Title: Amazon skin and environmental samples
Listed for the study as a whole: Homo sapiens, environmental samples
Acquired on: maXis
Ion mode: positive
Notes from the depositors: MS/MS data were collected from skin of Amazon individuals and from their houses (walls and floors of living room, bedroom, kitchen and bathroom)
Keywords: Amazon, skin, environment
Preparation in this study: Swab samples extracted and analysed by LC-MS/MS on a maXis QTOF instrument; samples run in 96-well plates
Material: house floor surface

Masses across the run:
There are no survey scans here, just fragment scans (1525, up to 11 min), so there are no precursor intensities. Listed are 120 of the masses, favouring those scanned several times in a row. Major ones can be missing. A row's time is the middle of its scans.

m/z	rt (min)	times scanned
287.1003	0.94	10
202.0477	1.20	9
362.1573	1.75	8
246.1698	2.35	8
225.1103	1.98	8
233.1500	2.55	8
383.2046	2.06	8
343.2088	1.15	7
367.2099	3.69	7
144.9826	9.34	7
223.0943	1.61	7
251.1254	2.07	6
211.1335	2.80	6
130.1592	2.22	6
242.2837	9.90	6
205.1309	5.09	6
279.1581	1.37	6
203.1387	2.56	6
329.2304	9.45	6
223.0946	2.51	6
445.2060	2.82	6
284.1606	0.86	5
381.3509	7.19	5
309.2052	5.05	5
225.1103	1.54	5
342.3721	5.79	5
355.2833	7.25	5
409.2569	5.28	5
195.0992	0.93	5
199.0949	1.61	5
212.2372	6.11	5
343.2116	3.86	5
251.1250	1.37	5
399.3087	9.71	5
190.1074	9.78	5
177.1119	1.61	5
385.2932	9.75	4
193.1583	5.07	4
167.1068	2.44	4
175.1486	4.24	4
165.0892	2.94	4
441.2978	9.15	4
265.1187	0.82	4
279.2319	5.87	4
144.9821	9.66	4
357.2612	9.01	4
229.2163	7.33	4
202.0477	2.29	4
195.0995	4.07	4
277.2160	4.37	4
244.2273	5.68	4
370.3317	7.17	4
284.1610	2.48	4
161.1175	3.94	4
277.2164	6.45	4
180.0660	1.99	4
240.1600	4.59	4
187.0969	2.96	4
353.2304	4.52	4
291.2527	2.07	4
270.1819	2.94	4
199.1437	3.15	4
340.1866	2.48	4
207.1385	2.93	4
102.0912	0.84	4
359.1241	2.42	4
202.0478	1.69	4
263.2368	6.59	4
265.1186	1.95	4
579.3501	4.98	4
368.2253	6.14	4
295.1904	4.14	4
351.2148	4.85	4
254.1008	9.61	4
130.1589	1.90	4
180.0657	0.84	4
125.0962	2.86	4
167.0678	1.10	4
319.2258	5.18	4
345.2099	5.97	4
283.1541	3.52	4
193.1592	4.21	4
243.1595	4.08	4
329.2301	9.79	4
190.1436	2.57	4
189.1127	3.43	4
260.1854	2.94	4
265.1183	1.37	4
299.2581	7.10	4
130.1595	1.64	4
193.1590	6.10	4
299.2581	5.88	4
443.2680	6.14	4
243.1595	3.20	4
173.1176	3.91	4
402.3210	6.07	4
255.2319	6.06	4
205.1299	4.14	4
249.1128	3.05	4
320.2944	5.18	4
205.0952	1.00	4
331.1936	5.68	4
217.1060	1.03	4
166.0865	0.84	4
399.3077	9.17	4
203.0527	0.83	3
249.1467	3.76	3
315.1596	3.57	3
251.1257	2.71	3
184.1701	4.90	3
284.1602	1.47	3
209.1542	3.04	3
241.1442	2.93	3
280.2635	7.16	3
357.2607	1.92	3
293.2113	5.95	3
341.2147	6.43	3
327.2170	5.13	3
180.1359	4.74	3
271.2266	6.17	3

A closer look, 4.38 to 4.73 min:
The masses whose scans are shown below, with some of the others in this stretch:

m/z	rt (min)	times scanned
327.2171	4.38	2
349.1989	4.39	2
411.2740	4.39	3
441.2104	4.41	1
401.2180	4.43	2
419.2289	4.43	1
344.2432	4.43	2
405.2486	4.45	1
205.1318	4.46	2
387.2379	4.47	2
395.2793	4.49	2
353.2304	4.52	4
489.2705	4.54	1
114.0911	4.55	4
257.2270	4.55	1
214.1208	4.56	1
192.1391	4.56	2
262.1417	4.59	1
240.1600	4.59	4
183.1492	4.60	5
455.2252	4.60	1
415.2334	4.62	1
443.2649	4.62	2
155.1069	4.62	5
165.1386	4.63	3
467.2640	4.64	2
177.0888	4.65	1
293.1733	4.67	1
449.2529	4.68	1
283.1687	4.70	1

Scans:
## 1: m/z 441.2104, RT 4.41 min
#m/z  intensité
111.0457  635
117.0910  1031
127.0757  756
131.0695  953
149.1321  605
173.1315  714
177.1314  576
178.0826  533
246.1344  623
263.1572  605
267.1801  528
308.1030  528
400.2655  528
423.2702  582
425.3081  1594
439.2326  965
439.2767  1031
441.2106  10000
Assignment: Ion formula probably C20H34NaO9+. This ion alone may not settle the call.

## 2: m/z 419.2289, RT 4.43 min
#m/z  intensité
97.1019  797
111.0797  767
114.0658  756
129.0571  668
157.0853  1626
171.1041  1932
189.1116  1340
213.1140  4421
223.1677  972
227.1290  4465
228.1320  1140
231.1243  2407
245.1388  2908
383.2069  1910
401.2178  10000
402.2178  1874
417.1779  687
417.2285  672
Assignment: Precursor loses H2O to 401.2178, 2 H2O to 383.2069. Ion formula probably C20H35O9+. This ion alone may not settle the call.

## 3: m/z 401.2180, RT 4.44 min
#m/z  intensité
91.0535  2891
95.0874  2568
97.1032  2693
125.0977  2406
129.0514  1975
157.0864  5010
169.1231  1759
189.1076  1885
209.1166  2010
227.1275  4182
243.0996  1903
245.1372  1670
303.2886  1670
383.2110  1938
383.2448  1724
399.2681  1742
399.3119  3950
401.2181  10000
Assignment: Ion formula probably C20H33O8+. Some main peaks are unassigned, so the spectrum may be mixed.

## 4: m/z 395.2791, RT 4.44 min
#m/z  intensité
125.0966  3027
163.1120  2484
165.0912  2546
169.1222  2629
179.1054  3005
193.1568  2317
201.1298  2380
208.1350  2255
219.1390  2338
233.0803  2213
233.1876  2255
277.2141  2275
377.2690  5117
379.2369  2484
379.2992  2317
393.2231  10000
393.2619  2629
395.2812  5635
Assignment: Precursor loses H2O to 377.2690. Ion formula probably C23H39O5+. This scan alone may not settle the call.

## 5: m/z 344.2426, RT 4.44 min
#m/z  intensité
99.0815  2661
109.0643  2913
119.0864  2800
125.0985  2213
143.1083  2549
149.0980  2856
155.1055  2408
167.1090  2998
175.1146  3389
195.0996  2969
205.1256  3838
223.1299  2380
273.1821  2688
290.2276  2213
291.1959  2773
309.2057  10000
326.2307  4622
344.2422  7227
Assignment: Precursor loses H2O to 326.2307, H2O + NH3 to 309.2057. Ion formula probably C18H34NO5+. Some main peaks are unassigned, so the spectrum may be mixed.

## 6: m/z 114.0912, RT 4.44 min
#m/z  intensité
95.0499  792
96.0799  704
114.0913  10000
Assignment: Precursor loses H2O to 96.0799. Ion formula C6H12NO+; adduct and structure open. This scan alone may not settle the call.

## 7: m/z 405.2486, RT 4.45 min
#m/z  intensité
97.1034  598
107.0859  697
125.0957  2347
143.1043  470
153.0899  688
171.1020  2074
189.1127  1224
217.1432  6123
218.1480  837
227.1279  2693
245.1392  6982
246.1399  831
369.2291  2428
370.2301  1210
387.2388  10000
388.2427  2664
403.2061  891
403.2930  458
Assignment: Precursor loses H2O to 387.2388. Ion formula probably C20H37O8+.

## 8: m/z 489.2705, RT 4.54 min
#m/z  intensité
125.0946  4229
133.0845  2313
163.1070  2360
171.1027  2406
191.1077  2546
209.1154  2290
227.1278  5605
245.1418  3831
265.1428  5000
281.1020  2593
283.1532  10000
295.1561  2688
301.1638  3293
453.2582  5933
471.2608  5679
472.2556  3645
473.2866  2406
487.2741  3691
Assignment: Precursor loses H2O to 471.2608. Ion formula probably C24H41O10+. This scan alone may not settle the call.

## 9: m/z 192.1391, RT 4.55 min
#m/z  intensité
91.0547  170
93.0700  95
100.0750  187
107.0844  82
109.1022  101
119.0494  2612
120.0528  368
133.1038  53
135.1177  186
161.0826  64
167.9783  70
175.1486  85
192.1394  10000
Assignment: Ion formula C12H18NO+; adduct and structure open.

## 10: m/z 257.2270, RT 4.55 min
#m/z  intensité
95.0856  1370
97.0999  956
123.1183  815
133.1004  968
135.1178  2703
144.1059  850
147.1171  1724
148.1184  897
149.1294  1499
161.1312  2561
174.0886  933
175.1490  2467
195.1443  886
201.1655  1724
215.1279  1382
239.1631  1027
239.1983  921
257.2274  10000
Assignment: Fragment formulas: 175.1490 C13H19+, 135.1178 C10H15+. Ion formula probably C19H29+.

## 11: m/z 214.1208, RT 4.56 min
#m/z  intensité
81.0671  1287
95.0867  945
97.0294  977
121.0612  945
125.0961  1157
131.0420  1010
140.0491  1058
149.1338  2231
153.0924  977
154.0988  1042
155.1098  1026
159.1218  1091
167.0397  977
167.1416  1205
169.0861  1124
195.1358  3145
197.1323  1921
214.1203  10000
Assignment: Ion formula C12H17NNaO+; adduct and structure open. This ion alone may not settle the call.

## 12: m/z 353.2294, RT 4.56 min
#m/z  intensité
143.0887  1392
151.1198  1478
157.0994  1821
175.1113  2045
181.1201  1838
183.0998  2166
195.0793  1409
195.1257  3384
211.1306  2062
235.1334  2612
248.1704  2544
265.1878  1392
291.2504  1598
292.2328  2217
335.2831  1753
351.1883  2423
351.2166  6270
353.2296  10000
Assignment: Ion formula probably C18H34NaO5+. This ion alone may not settle the call.

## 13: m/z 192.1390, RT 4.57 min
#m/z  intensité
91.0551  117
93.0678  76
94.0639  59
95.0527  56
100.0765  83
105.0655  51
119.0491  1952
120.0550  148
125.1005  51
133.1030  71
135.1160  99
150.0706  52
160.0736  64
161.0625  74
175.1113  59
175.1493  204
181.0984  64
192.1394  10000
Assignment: Ion formula C12H18NO+; adduct and structure open. This scan alone may not settle the call.

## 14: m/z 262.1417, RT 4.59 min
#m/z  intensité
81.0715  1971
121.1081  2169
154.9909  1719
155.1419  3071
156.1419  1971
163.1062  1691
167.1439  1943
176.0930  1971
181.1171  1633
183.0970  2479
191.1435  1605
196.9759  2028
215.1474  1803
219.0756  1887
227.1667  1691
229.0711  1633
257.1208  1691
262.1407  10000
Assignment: Ion formula probably C13H21NNaO3+. This ion alone may not settle the call. Some main peaks are unassigned, so the spectrum may be mixed.

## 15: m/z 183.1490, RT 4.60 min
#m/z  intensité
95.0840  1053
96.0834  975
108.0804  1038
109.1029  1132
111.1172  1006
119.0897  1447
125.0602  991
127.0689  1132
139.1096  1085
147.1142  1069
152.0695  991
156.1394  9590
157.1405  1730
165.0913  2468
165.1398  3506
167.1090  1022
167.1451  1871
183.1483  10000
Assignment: Ion formula probably C10H19N2O+.

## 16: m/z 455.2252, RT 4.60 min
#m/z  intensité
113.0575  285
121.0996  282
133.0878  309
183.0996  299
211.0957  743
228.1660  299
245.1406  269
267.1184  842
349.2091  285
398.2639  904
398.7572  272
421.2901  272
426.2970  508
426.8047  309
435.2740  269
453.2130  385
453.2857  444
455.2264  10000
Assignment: Ion formula C21H36NaO9+; adduct and structure open. This ion alone may not settle the call.

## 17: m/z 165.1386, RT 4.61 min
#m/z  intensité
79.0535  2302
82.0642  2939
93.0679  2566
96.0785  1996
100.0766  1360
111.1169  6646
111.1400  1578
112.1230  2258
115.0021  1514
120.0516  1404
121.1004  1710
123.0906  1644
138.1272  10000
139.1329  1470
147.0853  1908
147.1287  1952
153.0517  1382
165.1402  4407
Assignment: Precursor loses HCN to 138.1272, C3H6 to 123.0906. Likely formula C10H16N2 ([M+H]+, ion C10H17N2+).

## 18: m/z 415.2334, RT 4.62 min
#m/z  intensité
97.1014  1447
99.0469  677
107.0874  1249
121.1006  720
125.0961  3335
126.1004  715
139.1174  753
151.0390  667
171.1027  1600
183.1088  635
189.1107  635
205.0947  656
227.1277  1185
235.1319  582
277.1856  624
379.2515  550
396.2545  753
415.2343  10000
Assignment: Ion formula probably C21H35O8+. May be an in-source fragment.

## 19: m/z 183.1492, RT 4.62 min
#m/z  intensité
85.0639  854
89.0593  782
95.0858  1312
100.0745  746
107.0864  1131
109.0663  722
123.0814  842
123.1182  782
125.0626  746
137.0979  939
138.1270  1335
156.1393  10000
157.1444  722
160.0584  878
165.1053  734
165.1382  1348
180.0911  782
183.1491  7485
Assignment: Peaks explained: 165.1382 C10H17N2+, 156.1393 C9H18NO+. Likely formula C10H18N2O ([M+H]+, ion C10H19N2O+).

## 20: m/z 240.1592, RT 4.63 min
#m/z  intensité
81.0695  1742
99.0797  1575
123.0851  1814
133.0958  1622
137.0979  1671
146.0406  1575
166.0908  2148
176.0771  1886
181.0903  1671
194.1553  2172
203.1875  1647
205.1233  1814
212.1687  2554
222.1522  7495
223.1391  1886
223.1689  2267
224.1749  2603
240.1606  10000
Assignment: Ion formula probably C13H22NO3+. Some main peaks are unassigned, so the spectrum may be mixed.

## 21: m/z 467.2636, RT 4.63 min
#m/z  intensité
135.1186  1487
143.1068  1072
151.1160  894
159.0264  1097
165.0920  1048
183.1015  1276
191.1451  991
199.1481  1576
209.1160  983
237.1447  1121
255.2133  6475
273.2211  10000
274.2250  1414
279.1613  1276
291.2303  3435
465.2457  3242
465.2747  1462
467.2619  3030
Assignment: Precursor loses C6H8O6 to 291.2303. Ion formula probably C25H39O8+. This scan alone may not settle the call.
Chance of each structure for C25H38O8 [M+H]+:
  Androsterone glucuronide, CC12CCC3C(CCC4CC(OC5OC(C(=O)O)C(O)C(O)C5O)CCC43C)C1CCC2=O 23%
  other 77%

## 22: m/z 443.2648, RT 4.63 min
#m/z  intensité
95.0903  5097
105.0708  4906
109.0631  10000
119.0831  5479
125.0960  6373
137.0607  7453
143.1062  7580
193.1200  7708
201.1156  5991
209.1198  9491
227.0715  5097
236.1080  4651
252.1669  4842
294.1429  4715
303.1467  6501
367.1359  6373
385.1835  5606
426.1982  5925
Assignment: Ion formula probably C23H39O8+. This scan alone may not settle the call. Some main peaks are unassigned, so the spectrum may be mixed.

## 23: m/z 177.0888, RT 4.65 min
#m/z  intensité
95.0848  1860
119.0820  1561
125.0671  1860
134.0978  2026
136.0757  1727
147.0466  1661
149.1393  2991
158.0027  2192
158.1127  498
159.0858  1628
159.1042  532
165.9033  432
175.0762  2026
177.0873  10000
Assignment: Ion formula probably C9H14NaO2+. This scan alone may not settle the call.

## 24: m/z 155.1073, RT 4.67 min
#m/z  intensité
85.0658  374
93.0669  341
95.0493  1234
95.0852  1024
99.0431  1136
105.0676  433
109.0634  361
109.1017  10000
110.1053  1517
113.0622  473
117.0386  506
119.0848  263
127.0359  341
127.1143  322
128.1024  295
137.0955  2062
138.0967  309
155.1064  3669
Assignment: Likely formula C9H14O2 ([M+H]+, ion C9H15O2+).
Chance of each structure for C9H14O2 [M+H]+:
  2-nonen-4-olide, CCCCCC1C=CC(=O)O1 43%
  2-butan-2-yl-2,3-dihydropyran-6-one, CCC(C)C1CC=CC(=O)O1 5%
  2-butyl-3-methyl-2H-furan-5-one, CCCCC1OC(=O)C=C1C 3%
  other 49%

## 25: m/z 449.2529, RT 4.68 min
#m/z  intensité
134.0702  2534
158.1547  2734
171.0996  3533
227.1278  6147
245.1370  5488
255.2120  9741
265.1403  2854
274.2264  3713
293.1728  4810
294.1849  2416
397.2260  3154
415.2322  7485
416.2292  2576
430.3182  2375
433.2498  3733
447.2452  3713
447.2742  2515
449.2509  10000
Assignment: Ion formula probably C25H37O7+. This ion alone may not settle the call.

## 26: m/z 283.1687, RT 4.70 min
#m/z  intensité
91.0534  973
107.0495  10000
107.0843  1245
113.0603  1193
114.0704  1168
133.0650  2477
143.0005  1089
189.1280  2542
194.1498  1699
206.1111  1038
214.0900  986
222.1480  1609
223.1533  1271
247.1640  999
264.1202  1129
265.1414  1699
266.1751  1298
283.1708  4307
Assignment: Ion formula probably C19H23O2+.

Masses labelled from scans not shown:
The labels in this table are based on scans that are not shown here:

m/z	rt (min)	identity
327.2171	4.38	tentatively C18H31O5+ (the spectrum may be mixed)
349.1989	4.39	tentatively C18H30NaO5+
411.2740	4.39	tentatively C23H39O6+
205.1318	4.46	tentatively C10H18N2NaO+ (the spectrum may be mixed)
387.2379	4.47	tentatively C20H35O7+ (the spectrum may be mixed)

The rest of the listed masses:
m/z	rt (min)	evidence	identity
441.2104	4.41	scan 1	tentatively C20H34NaO9+
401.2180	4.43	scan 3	tentatively C20H33O8+ (the spectrum may be mixed)
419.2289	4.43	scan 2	tentatively C20H35O9+
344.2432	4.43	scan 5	tentatively C18H34NO5+ (the spectrum may be mixed)
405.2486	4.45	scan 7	tentatively C20H37O8+
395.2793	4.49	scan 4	tentatively C23H39O5+
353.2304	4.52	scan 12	tentatively C18H34NaO5+
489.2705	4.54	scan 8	tentatively C24H41O10+
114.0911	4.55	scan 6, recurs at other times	probably C6H12NO+ (perhaps background, or a peak's tail)
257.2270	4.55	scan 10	tentatively C19H29+
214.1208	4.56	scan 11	probably C12H17NNaO+
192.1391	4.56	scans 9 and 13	C12H18NO+
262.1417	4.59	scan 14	tentatively C13H21NNaO3+ (the spectrum may be mixed)
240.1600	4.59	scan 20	tentatively C13H22NO3+ (the spectrum may be mixed)
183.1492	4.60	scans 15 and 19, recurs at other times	probably C10H18N2O [M+H]+ (perhaps background, or a peak's tail)
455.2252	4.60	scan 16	probably C21H36NaO9+
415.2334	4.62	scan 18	tentatively C21H35O8+
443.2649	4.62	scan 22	tentatively C23H39O8+ (the spectrum may be mixed)
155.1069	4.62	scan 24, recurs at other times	probably C9H14O2 [M+H]+ (perhaps background, or a peak's tail)
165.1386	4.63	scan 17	probably C10H16N2 [M+H]+
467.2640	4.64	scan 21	tentatively C25H39O8+
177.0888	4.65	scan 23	tentatively C9H14NaO2+
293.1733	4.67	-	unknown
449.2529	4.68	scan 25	tentatively C25H37O7+
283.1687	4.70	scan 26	tentatively C19H23O2+